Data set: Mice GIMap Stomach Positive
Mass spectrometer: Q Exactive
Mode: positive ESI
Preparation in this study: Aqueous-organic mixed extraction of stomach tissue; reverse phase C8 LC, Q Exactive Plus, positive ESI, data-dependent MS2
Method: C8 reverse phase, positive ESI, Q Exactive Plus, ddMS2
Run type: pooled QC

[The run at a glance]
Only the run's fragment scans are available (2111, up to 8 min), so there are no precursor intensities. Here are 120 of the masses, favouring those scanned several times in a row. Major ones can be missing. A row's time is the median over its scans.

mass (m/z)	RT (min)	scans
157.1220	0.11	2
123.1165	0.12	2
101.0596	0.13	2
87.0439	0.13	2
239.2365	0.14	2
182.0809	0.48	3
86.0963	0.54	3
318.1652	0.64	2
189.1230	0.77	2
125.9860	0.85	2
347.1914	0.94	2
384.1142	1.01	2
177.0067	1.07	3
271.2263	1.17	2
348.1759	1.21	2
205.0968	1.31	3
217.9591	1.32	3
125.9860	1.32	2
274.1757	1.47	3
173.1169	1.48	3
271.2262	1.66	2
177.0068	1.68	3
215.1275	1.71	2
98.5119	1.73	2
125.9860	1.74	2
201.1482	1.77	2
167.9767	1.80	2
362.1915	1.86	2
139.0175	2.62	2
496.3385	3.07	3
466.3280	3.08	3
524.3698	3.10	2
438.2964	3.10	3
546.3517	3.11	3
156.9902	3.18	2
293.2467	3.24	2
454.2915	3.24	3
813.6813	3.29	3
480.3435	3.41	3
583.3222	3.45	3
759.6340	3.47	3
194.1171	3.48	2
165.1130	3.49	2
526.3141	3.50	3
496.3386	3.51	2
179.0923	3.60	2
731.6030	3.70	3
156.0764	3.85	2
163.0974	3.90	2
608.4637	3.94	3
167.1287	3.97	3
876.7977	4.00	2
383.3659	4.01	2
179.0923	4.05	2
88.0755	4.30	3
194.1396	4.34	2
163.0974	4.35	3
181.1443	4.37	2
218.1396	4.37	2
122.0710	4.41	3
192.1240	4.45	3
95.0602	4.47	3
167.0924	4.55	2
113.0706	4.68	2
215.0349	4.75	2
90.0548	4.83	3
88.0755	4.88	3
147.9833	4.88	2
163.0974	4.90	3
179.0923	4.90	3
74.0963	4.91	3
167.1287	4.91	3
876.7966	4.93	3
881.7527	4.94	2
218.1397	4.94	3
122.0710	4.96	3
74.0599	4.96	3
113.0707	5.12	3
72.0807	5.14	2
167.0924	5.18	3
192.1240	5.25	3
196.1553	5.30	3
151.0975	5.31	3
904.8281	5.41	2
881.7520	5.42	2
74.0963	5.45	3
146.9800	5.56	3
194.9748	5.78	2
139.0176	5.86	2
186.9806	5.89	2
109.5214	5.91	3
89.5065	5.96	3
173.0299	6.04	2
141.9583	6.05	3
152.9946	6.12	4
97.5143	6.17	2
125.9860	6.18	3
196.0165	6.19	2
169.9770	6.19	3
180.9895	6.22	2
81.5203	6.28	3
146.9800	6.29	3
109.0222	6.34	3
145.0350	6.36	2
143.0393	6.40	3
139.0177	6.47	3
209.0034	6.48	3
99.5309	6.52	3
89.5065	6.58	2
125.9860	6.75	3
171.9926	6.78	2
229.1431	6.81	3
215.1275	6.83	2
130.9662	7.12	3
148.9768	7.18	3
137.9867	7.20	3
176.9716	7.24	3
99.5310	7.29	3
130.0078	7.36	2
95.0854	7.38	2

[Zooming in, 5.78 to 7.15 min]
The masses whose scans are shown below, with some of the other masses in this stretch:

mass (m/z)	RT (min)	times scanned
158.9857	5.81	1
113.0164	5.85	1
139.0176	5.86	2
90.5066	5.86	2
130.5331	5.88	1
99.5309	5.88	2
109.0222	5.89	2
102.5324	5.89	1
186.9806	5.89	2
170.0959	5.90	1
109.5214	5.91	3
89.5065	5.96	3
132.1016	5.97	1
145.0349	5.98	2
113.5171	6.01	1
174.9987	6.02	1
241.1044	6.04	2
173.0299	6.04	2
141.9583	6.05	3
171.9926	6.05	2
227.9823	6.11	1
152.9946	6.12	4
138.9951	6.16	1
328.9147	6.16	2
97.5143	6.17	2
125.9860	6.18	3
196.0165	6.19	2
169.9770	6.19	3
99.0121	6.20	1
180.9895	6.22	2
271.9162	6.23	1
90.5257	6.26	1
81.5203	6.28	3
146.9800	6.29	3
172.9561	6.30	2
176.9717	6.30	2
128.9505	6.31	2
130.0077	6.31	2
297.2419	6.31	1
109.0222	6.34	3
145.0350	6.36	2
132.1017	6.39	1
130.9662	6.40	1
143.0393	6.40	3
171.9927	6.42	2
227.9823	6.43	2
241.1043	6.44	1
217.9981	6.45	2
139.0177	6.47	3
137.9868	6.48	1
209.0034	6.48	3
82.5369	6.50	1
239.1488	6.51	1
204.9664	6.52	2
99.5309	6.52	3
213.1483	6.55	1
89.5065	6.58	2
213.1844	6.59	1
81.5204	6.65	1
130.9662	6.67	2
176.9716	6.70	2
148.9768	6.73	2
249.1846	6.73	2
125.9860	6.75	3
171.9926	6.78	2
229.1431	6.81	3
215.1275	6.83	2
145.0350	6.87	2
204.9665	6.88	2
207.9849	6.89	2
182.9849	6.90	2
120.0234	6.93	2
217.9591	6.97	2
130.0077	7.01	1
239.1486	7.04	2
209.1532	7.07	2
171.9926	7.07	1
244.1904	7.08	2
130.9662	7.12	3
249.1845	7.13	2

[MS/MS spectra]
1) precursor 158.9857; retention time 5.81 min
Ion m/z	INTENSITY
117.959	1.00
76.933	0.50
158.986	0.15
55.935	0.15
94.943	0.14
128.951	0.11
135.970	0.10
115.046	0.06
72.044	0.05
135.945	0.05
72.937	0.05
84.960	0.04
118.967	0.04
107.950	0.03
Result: Likely chromium adduct ion: CrC3H6N3Na+. Confidence 0.72.

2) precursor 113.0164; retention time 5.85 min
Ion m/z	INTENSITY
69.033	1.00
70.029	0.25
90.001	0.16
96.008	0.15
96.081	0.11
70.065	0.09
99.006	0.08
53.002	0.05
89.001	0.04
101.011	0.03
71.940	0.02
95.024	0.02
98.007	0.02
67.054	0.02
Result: Unassigned.

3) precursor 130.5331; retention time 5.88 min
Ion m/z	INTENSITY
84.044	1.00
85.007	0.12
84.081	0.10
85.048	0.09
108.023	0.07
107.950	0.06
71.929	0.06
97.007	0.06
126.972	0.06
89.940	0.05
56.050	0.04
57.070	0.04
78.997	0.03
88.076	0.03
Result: Unknown.

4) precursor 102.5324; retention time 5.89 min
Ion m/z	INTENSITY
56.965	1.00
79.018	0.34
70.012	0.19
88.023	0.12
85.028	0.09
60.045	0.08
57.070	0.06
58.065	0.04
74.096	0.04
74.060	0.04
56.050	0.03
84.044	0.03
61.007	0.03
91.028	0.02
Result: Not annotated.

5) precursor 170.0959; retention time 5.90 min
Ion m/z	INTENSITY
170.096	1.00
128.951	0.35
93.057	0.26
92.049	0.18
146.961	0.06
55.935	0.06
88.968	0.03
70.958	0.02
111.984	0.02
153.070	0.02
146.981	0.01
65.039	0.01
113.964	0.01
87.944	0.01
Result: Ion formula C12H12N+; adduct and structure open.

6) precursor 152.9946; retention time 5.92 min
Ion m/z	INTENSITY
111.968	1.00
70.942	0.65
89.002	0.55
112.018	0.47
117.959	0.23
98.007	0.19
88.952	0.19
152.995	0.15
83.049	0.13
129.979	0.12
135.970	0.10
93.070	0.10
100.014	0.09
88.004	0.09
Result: Unknown.

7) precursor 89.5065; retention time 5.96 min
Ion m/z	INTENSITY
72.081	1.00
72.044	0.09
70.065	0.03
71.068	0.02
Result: Unknown.

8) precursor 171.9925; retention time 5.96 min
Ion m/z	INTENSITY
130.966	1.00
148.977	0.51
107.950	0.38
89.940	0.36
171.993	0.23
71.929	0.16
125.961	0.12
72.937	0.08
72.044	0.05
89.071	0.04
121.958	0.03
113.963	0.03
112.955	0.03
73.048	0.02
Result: Reads as inorganic or metal-containing ion. Confidence 0.80.

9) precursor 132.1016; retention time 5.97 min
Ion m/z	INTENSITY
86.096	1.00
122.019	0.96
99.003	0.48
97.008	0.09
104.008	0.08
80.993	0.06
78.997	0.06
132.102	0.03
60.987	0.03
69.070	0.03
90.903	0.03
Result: Ion C6H14NO2+, likely [M+H]+ of C6H13NO2; structure open. Some main peaks are unassigned, so the spectrum may be mixed.

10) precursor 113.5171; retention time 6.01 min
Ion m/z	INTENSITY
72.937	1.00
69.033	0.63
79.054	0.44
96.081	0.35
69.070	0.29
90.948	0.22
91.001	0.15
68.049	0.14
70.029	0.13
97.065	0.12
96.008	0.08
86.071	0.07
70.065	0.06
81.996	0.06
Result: Not annotated.

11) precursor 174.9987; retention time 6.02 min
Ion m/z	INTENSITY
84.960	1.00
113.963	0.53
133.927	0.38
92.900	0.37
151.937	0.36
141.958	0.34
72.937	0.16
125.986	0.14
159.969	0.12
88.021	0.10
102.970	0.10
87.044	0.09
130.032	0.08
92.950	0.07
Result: Reads as inorganic or metal-containing ion. Confidence 0.80.

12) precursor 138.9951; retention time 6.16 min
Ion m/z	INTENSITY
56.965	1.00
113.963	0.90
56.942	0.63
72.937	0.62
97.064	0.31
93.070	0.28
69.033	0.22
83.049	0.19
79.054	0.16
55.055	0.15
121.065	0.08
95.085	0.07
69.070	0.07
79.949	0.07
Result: Reads as inorganic or metal-containing ion. Confidence 0.80.

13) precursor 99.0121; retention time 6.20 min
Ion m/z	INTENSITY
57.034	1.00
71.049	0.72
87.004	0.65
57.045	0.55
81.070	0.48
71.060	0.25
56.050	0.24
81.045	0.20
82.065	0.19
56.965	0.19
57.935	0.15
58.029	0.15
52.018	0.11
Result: Mass differences fit C3H6 to 56.965. Small ions: 52.018 C3H2N+.

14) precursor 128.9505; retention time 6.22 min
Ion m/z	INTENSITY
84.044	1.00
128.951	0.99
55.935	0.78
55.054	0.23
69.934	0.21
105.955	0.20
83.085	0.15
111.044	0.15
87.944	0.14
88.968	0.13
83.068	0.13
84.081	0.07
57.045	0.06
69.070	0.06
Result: Best ion formula, uncertain: C2H3Cl2O2+. Some main peaks are unassigned, so the spectrum may be mixed.

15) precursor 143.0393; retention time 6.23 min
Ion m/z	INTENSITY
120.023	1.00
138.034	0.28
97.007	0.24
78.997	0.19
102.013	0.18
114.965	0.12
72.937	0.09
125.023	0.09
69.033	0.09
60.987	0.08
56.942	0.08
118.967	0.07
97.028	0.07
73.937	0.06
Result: Small ions: 69.033 C4H5O+.

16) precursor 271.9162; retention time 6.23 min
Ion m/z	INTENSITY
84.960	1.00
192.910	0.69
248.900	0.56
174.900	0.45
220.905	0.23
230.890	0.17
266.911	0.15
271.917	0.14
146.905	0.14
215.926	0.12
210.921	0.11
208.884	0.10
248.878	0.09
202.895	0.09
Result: Reads as inorganic or metal-containing ion. Confidence 0.80.

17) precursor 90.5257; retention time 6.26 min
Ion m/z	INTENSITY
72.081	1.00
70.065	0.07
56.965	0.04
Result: No annotation.

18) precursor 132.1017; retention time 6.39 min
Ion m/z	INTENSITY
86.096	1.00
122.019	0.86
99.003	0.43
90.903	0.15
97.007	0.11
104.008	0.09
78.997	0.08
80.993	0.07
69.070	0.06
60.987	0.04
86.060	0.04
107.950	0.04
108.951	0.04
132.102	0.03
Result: Ion C6H14NO2+, likely [M+H]+ of C6H13NO2; structure open. Some main peaks are unassigned, so the spectrum may be mixed.

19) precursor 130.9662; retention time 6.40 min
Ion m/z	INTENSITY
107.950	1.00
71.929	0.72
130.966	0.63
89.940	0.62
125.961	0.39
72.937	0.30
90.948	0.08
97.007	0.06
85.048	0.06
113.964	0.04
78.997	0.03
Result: Reads as inorganic or metal-containing ion. Confidence 0.80.

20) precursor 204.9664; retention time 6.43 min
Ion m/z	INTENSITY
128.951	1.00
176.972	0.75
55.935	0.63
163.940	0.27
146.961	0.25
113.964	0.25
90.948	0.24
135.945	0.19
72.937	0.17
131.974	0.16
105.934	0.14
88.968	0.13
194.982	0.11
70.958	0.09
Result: Reads as inorganic or metal-containing ion. Confidence 0.80.

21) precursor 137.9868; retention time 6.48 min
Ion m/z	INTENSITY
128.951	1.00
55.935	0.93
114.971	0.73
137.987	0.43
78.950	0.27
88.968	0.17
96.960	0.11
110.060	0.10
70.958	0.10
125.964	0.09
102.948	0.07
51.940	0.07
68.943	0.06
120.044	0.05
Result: Reads as inorganic or metal-containing ion. Confidence 0.80.

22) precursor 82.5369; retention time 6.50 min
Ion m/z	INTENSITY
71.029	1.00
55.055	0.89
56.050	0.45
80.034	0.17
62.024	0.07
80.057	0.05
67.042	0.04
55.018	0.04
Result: No confident match or formula.

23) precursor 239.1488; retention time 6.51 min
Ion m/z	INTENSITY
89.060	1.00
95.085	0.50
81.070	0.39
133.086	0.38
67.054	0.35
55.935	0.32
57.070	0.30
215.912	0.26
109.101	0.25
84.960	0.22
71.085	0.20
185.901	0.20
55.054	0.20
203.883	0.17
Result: Best ion formula, uncertain: C10H23O6+. Confidence 0.52.
Possible structures for C10H22O6 [M+H]+ (probability): pentaethylene glycol, OCCOCCOCCOCCOCCO 15%; something else 85%
Fragment ions: 55.054: C4H7+; 57.070: C4H9+ (loss of C6H14O6); 67.054: C5H7+; 71.085: C5H11+ (loss of C5H12O6); 81.070: C6H9+; 89.060: C4H9O2+ (loss of C6H14O4); 95.085: C7H11+; 109.101: C8H13+; 133.086: C6H13O3+ (loss of C4H10O3)

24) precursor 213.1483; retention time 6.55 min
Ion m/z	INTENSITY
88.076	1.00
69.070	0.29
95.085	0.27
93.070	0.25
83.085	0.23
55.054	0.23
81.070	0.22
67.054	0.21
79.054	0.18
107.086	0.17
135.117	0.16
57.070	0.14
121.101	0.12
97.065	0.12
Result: Small ions: 135.117 C10H15+, 121.101 C9H13+, 107.086 C8H11+, 97.065 C6H9O+, 95.085 C7H11+, 93.070 C7H9+, 83.085 C6H11+, 81.070 C6H9+, 79.054 C6H7+, 69.070 C5H9+, 67.054 C5H7+, 57.070 C4H9+, 55.054 C4H7+.

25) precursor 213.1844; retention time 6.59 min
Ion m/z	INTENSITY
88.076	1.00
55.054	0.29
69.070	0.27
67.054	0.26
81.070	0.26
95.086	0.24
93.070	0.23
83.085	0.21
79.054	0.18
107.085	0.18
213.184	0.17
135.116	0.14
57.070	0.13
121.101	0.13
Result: Ion formula C13H25O2+; adduct and structure open. Confidence 0.99.
Fragment ions: 55.054: C4H7+ (loss of C9H18O2); 57.070: C4H9+ (loss of C9H16O2); 67.054: C5H7+ (loss of C8H18O2); 69.070: C5H9+ (loss of C8H16O2); 79.054: C6H7+; 81.070: C6H9+ (loss of C7H16O2); 83.085: C6H11+ (loss of C7H14O2); 93.070: C7H9+; 95.086: C7H11+ (loss of C6H14O2); 107.085: C8H11+; 135.116: C10H15+; 213.184: C13H25O2+ (precursor)

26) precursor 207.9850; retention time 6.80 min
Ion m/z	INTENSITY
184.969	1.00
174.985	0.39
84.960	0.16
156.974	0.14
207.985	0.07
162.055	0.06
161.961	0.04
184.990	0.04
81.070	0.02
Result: Reads as inorganic or metal-containing ion. A better scan would help confirm this. Confidence 0.78.

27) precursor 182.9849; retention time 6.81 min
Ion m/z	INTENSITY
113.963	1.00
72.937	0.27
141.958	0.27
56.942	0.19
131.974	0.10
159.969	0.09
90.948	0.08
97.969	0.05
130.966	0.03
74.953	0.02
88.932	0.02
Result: Reads as inorganic or metal-containing ion. Confidence 0.80.

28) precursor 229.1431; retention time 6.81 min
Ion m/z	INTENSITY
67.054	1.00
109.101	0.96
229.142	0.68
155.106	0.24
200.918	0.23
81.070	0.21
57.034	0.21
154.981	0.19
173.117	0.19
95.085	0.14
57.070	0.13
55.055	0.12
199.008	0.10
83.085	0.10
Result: Ion C12H21O4+, likely [M+H]+ of C12H20O4; structure open. Confidence 0.76.
Fragment ions: 55.055: C4H7+ (loss of C8H14O4); 57.034: C3H5O+ (loss of C9H16O3); 57.070: C4H9+ (loss of C8H12O4); 67.054: C5H7+ (loss of C7H14O4); 81.070: C6H9+ (loss of C6H12O4); 83.085: C6H11+ (loss of C6H10O4); 95.085: C7H11+ (loss of C5H10O4); 109.101: C8H13+ (loss of C4H8O4); 155.106: C9H15O2+ (loss of C3H6O2); 173.117: C9H17O3+ (loss of C3H4O); 229.142: C12H21O4+ (precursor)

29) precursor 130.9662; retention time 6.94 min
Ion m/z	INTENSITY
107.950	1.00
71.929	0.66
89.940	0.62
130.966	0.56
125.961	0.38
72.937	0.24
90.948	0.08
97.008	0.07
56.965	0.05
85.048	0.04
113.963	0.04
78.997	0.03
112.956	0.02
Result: Reads as inorganic or metal-containing ion. Confidence 0.80.

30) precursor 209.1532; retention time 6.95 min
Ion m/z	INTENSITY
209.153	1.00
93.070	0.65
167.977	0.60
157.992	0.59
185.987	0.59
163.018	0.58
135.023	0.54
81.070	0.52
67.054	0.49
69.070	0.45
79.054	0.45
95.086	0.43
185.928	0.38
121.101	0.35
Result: Small ions: 121.101 C9H13+, 95.086 C7H11+, 93.070 C7H9+, 81.070 C6H9+, 79.054 C6H7+, 69.070 C5H9+, 67.054 C5H7+.

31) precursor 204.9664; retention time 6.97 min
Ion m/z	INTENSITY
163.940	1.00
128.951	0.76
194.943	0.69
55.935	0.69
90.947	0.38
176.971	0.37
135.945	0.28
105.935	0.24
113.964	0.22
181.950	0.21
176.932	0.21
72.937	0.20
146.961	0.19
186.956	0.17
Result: Reads as inorganic or metal-containing ion. Confidence 0.80.

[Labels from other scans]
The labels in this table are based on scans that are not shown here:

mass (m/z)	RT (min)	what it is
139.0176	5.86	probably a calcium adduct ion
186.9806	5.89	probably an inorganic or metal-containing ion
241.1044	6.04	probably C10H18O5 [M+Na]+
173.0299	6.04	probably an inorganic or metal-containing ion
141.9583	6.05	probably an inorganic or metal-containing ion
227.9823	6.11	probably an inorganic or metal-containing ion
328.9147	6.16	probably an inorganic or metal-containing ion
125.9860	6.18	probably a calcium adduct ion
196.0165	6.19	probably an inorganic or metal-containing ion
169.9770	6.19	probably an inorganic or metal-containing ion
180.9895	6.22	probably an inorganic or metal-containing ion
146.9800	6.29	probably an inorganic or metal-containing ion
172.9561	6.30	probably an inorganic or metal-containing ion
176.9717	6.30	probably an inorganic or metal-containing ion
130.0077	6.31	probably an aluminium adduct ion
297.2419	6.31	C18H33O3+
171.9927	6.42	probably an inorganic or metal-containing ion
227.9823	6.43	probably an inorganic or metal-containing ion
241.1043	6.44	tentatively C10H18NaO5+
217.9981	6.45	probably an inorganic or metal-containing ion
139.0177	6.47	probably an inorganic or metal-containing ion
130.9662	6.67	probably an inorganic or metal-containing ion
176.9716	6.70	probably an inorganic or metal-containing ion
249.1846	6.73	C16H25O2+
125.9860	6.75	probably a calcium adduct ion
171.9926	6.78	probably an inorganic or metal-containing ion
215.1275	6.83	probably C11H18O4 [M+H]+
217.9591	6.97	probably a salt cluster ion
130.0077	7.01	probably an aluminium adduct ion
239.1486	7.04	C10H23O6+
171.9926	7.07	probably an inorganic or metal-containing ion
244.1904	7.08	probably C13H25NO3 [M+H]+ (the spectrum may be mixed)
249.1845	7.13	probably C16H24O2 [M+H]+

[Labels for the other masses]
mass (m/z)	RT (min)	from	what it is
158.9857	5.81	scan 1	probably a chromium adduct ion
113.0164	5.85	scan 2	unknown
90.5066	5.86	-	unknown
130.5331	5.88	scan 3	unknown
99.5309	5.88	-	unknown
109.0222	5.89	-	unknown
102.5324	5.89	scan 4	unknown
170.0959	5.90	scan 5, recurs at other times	probably C12H12N+ (perhaps background, or a peak's tail)
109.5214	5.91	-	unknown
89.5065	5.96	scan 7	unknown
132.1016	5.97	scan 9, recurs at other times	probably C6H13NO2 [M+H]+ (the spectrum may be mixed) (perhaps background, or a peak's tail)
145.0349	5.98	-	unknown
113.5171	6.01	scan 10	unknown
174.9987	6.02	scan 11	probably an inorganic or metal-containing ion
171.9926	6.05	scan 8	probably an inorganic or metal-containing ion
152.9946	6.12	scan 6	unknown
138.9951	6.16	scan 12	probably an inorganic or metal-containing ion
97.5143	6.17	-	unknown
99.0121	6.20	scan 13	unknown
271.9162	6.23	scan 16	probably an inorganic or metal-containing ion
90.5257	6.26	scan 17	unknown
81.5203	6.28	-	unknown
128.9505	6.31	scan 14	tentatively C2H3Cl2O2+ (the spectrum may be mixed)
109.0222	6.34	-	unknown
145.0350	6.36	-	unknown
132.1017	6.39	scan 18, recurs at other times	probably C6H13NO2 [M+H]+ (the spectrum may be mixed) (perhaps background, or a peak's tail)
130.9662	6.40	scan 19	probably an inorganic or metal-containing ion
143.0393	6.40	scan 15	unknown
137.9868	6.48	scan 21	probably an inorganic or metal-containing ion
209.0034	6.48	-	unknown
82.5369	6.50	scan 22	unknown
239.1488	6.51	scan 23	tentatively C10H23O6+
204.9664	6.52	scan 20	probably an inorganic or metal-containing ion
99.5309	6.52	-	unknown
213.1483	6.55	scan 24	unknown
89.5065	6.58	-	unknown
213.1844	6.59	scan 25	C13H25O2+
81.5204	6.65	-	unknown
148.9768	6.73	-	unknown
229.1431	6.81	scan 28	probably C12H20O4 [M+H]+
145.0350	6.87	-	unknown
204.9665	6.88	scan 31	probably an inorganic or metal-containing ion
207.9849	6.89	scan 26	probably an inorganic or metal-containing ion
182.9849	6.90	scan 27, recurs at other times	probably an inorganic or metal-containing ion (perhaps background, or a peak's tail)
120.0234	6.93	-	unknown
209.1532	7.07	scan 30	unknown
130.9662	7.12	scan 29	probably an inorganic or metal-containing ion